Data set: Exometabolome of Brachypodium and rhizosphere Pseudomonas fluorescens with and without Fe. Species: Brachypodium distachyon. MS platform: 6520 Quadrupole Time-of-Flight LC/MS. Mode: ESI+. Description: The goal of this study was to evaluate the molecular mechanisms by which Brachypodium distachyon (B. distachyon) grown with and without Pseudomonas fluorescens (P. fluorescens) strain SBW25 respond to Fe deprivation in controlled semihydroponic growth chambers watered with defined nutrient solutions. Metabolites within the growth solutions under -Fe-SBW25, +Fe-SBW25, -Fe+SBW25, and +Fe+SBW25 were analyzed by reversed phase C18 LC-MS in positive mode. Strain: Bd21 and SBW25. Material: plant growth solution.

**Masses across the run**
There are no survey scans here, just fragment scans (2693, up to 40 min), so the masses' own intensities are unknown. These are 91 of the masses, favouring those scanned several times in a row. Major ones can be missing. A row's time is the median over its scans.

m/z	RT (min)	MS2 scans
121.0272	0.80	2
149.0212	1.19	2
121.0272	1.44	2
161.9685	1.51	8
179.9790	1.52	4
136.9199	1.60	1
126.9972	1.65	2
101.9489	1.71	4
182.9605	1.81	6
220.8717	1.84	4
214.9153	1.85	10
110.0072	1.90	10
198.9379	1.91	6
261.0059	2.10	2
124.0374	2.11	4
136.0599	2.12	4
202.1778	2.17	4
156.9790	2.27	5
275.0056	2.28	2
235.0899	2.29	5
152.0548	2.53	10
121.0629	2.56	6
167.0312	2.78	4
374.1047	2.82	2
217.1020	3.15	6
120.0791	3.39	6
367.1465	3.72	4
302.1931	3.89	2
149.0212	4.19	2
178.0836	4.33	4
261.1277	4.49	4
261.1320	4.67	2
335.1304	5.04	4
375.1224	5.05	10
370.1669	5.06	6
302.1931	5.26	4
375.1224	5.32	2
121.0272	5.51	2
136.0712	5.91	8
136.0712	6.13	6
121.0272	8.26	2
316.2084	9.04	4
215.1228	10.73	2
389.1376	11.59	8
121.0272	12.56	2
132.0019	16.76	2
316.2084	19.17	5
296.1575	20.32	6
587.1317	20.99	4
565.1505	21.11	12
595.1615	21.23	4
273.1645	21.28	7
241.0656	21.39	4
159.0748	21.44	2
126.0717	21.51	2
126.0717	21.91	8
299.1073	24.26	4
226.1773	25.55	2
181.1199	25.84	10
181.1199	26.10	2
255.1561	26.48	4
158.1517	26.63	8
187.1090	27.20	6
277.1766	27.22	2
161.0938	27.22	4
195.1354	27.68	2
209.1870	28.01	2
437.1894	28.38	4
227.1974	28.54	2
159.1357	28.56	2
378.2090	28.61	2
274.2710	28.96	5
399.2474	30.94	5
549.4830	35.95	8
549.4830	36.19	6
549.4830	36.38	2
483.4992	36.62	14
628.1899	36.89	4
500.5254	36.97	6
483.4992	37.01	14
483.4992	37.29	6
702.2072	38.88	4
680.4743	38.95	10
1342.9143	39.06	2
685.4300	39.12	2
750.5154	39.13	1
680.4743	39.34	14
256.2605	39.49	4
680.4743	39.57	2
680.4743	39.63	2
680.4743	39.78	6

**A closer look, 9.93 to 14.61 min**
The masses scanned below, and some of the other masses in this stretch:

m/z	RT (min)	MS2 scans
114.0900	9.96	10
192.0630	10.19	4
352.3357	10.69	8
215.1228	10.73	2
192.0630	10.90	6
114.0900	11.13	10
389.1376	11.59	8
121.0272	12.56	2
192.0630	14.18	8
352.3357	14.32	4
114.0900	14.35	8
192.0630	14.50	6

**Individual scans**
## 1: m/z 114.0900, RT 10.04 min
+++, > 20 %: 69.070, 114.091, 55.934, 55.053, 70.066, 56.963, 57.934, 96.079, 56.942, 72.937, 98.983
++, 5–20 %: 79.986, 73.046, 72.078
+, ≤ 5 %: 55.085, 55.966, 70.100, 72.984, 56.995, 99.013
Ion C6H12NO+, likely [M+H]+ of C6H11NO; structure open.

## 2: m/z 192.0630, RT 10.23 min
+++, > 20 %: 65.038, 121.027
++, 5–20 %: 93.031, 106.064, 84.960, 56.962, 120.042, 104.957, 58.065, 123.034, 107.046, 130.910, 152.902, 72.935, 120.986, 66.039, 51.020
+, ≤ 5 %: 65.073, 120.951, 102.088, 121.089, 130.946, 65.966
Best ion formula, uncertain: C10H10NO3+. A better scan would help confirm this.

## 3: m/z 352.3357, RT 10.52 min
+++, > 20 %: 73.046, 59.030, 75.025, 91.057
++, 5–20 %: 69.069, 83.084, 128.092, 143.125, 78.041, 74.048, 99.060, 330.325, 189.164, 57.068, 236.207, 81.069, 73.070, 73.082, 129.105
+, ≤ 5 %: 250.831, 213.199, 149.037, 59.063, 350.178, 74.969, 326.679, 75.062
Low-mass fragments fit 83.084 C6H11+, 81.069 C6H9+, 69.069 C5H9+. No confident formula. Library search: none.

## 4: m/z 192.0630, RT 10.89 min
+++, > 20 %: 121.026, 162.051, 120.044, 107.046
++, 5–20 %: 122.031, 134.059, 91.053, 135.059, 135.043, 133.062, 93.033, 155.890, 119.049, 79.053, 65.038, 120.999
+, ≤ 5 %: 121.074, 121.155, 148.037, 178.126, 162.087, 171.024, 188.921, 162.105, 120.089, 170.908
Best ion formula, uncertain: C10H10NO3+. A better scan would help confirm this. Confidence 0.71.
Fragment ions: 148.037 C8H6NO2+ loss of C2H4O | 135.043 C8H7O2+ loss of C2H3NO | 134.059 C8H8NO+ loss of C2H2O2 | 121.026 C7H5O2+ loss of C3H5NO | 120.044 C7H6NO+ loss of C3H4O2 | 93.033 C6H5O+ loss of C4H5NO2 | 91.053 C7H7+ | 79.053 C6H7+ | 65.038 C5H5+
Ranked candidates for C10H9NO3 [M+H]+: 4-[5-(hydroxymethyl)-1,3-oxazol-2-yl]phenol, OCc1cnc(-c2ccc(O)cc2)o1: 9% | N-(4-oxaldehydoylphenyl)acetamide, CC(=O)Nc1ccc(C(=O)C=O)cc1: 4% | not listed: 87%

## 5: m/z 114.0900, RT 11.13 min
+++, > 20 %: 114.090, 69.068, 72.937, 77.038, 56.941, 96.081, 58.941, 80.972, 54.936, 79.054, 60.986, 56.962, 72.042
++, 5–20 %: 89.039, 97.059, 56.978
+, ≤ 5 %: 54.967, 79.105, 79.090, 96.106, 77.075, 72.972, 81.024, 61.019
Ion C6H12NO+, likely [M+H]+ of C6H11NO; structure open. Some main peaks are unassigned, so the spectrum may be mixed.

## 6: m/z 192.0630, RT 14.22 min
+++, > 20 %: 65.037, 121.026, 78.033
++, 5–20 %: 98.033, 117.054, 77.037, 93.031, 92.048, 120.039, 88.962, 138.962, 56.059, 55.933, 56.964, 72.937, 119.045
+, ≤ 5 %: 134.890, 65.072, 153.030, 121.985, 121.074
Ion C10H10NO3+, likely [M+H]+ of C10H9NO3; structure open. A better scan would help confirm this. Confidence 0.72.
Fragment ions: 92.048 C6H6N+ | 78.033 C5H4N+ | 77.037 C6H5+ | 65.037 C5H5+

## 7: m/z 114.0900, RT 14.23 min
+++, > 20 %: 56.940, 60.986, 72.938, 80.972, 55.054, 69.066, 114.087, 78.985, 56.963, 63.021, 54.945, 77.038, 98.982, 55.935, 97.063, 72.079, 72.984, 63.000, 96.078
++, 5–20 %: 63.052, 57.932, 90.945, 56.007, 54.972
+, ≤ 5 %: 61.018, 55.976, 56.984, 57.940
Best ion formula, uncertain: C6H12NO+. Some main peaks are unassigned, so the spectrum may be mixed.

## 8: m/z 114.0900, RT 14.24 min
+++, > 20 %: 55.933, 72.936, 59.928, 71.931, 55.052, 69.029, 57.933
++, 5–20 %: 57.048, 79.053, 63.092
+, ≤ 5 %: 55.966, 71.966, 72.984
Reads as inorganic or metal-containing ion. Confidence 0.80.

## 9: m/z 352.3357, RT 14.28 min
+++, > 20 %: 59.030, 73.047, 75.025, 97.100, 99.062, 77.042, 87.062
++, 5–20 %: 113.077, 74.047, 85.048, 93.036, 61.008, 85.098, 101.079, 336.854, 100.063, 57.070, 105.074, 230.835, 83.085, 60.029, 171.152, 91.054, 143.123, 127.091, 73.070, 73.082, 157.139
Low-mass fragments fit 97.100 C7H13+, 91.054 C7H7+, 83.085 C6H11+, 57.070 C4H9+. No confident formula. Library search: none.

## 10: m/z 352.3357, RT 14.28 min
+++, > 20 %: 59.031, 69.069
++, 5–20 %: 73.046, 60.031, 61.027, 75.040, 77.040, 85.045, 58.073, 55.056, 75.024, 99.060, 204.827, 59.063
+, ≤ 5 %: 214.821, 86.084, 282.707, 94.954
Low-mass fragments fit 69.069 C5H9+, 61.027 C2H5O2+. No confident formula. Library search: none.

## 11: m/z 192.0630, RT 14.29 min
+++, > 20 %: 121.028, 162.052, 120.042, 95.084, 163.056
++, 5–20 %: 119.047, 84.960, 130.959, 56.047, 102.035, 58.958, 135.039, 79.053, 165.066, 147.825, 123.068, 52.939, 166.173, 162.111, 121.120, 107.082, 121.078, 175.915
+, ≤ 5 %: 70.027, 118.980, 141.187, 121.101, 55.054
Best ion formula, uncertain: C10H10NO3+. A better scan would help confirm this.

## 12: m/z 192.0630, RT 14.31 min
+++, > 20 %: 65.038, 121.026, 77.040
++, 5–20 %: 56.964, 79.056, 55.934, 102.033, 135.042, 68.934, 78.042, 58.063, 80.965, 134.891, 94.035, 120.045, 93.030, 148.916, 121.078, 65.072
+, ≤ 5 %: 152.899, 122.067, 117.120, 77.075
Ion C10H10NO3+, likely [M+H]+ of C10H9NO3; structure open. A better scan would help confirm this. Confidence 0.78.
Fragment ions: 135.042 C8H7O2+ loss of C2H3NO | 121.026 C7H5O2+ loss of C3H5NO | 102.033 C7H4N+ loss of C3H6O3 | 65.038 C5H5+

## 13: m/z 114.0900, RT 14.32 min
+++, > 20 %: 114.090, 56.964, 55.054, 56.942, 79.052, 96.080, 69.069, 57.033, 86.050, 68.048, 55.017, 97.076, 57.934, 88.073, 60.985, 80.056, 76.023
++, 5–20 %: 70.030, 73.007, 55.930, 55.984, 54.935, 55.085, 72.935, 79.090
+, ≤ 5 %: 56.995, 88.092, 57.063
Best ion formula, uncertain: C6H12NO+.

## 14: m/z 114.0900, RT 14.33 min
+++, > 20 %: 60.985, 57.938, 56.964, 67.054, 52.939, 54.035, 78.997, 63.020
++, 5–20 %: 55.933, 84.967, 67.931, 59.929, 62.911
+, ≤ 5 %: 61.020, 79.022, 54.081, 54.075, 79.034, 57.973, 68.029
Best ion formula, uncertain: C6H12NO+. A better scan would help confirm this. Some main peaks are unassigned, so the spectrum may be mixed.

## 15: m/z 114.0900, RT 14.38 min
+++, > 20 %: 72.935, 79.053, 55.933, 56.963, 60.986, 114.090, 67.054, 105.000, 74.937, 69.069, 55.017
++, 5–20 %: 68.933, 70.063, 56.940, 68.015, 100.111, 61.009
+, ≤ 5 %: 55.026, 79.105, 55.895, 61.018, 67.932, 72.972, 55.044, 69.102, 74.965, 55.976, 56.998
Ion formula C6H12NO+; adduct and structure open. A better scan would help confirm this. Some main peaks are unassigned, so the spectrum may be mixed.

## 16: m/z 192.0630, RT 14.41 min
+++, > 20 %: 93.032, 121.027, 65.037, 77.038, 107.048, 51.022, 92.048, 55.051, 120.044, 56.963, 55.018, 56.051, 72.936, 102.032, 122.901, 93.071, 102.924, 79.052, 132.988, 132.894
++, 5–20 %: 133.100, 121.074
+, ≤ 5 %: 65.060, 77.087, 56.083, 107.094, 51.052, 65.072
Ion C10H10NO3+, likely [M+H]+ of C10H9NO3; structure open. A better scan would help confirm this. Confidence 0.72.
Fragment ions: 121.027 C7H5O2+ loss of C3H5NO | 120.044 C7H6NO+ loss of C3H4O2 | 107.048 C7H7O+ loss of C3H3NO2 | 93.032 C6H5O+ loss of C4H5NO2 | 92.048 C6H6N+ | 77.038 C6H5+ | 55.018 C3H3O+ | 51.022 C4H3+

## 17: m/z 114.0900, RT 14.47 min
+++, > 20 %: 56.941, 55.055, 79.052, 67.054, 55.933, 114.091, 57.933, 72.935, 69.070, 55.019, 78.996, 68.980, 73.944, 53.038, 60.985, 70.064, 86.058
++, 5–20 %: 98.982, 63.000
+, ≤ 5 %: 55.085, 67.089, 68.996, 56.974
Ion C6H12NO+, likely [M+H]+ of C6H11NO; structure open.

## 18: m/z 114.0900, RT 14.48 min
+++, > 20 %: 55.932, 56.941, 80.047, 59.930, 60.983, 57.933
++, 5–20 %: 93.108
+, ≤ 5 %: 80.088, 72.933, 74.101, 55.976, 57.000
Reads as inorganic or metal-containing ion. Confidence 0.80.

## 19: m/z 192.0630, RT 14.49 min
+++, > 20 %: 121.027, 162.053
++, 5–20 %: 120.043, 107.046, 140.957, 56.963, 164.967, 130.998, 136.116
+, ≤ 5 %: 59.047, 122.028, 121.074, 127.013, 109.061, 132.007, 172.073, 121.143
Best ion formula, uncertain: C10H10NO3+. Confidence 0.59.
Fragment ions: 162.053 C9H8NO2+ loss of CH2O | 121.027 C7H5O2+ loss of C3H5NO | 120.043 C7H6NO+ loss of C3H4O2

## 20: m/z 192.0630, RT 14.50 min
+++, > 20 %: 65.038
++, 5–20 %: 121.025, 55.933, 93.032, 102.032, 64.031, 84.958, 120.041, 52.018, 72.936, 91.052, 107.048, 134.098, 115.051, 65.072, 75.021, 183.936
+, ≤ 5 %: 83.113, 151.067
Best ion formula, uncertain: C10H10NO3+. A better scan would help confirm this. Confidence 0.79.
Fragment ions: 107.048 C7H7O+ loss of C3H3NO2 | 102.032 C7H4N+ loss of C3H6O3 | 93.032 C6H5O+ loss of C4H5NO2 | 65.038 C5H5+ | 52.018 C3H2N+

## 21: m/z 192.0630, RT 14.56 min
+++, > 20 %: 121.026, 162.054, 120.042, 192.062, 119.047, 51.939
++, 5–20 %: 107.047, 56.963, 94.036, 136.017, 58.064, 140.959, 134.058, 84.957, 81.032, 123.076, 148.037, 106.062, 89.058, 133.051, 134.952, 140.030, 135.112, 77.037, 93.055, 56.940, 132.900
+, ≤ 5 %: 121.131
Ion C10H10NO3+, likely [M+H]+ of C10H9NO3; structure open. A better scan would help confirm this. Confidence 0.75.
Fragment ions: 192.062 C10H10NO3+ precursor | 162.054 C9H8NO2+ loss of CH2O | 134.058 C8H8NO+ loss of C2H2O2 | 133.051 C8H7NO+• | 121.026 C7H5O2+ loss of C3H5NO | 120.042 C7H6NO+ loss of C3H4O2 | 119.047 C8H7O+ loss of C2H3NO2 | 81.032 C5H5O+ | 77.037 C6H5+

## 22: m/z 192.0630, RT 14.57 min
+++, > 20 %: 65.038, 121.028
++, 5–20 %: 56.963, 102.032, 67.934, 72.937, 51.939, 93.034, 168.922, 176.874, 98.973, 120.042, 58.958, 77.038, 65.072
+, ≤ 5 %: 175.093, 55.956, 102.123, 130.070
Ion C10H10NO3+, likely [M+H]+ of C10H9NO3; structure open. A better scan would help confirm this. Confidence 0.76.
Fragment ions: 121.028 C7H5O2+ loss of C3H5NO | 102.032 C7H4N+ loss of C3H6O3 | 77.038 C6H5+ | 65.038 C5H5+

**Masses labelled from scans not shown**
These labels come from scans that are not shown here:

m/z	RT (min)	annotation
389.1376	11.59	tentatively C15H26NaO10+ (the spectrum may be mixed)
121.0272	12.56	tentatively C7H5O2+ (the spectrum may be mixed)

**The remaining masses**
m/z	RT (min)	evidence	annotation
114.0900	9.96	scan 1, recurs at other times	probably C6H11NO [M+H]+ (perhaps background, or a peak's tail)
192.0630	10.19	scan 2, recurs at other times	tentatively C10H10NO3+ (perhaps background, or a peak's tail)
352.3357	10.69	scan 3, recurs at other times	not assigned (perhaps background, or a peak's tail)
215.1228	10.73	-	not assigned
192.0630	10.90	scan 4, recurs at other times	tentatively C10H10NO3+ (perhaps background, or a peak's tail)
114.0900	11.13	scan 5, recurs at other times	probably C6H11NO [M+H]+ (the spectrum may be mixed) (perhaps background, or a peak's tail)
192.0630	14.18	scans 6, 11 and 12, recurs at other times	probably C10H9NO3 [M+H]+ (perhaps background, or a peak's tail)
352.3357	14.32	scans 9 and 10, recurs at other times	not assigned (perhaps background, or a peak's tail)
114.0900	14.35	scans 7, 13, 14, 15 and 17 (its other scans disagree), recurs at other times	probably C6H11NO [M+H]+ (perhaps background, or a peak's tail)
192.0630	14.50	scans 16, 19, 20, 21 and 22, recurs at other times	probably C10H9NO3 [M+H]+ (perhaps background, or a peak's tail)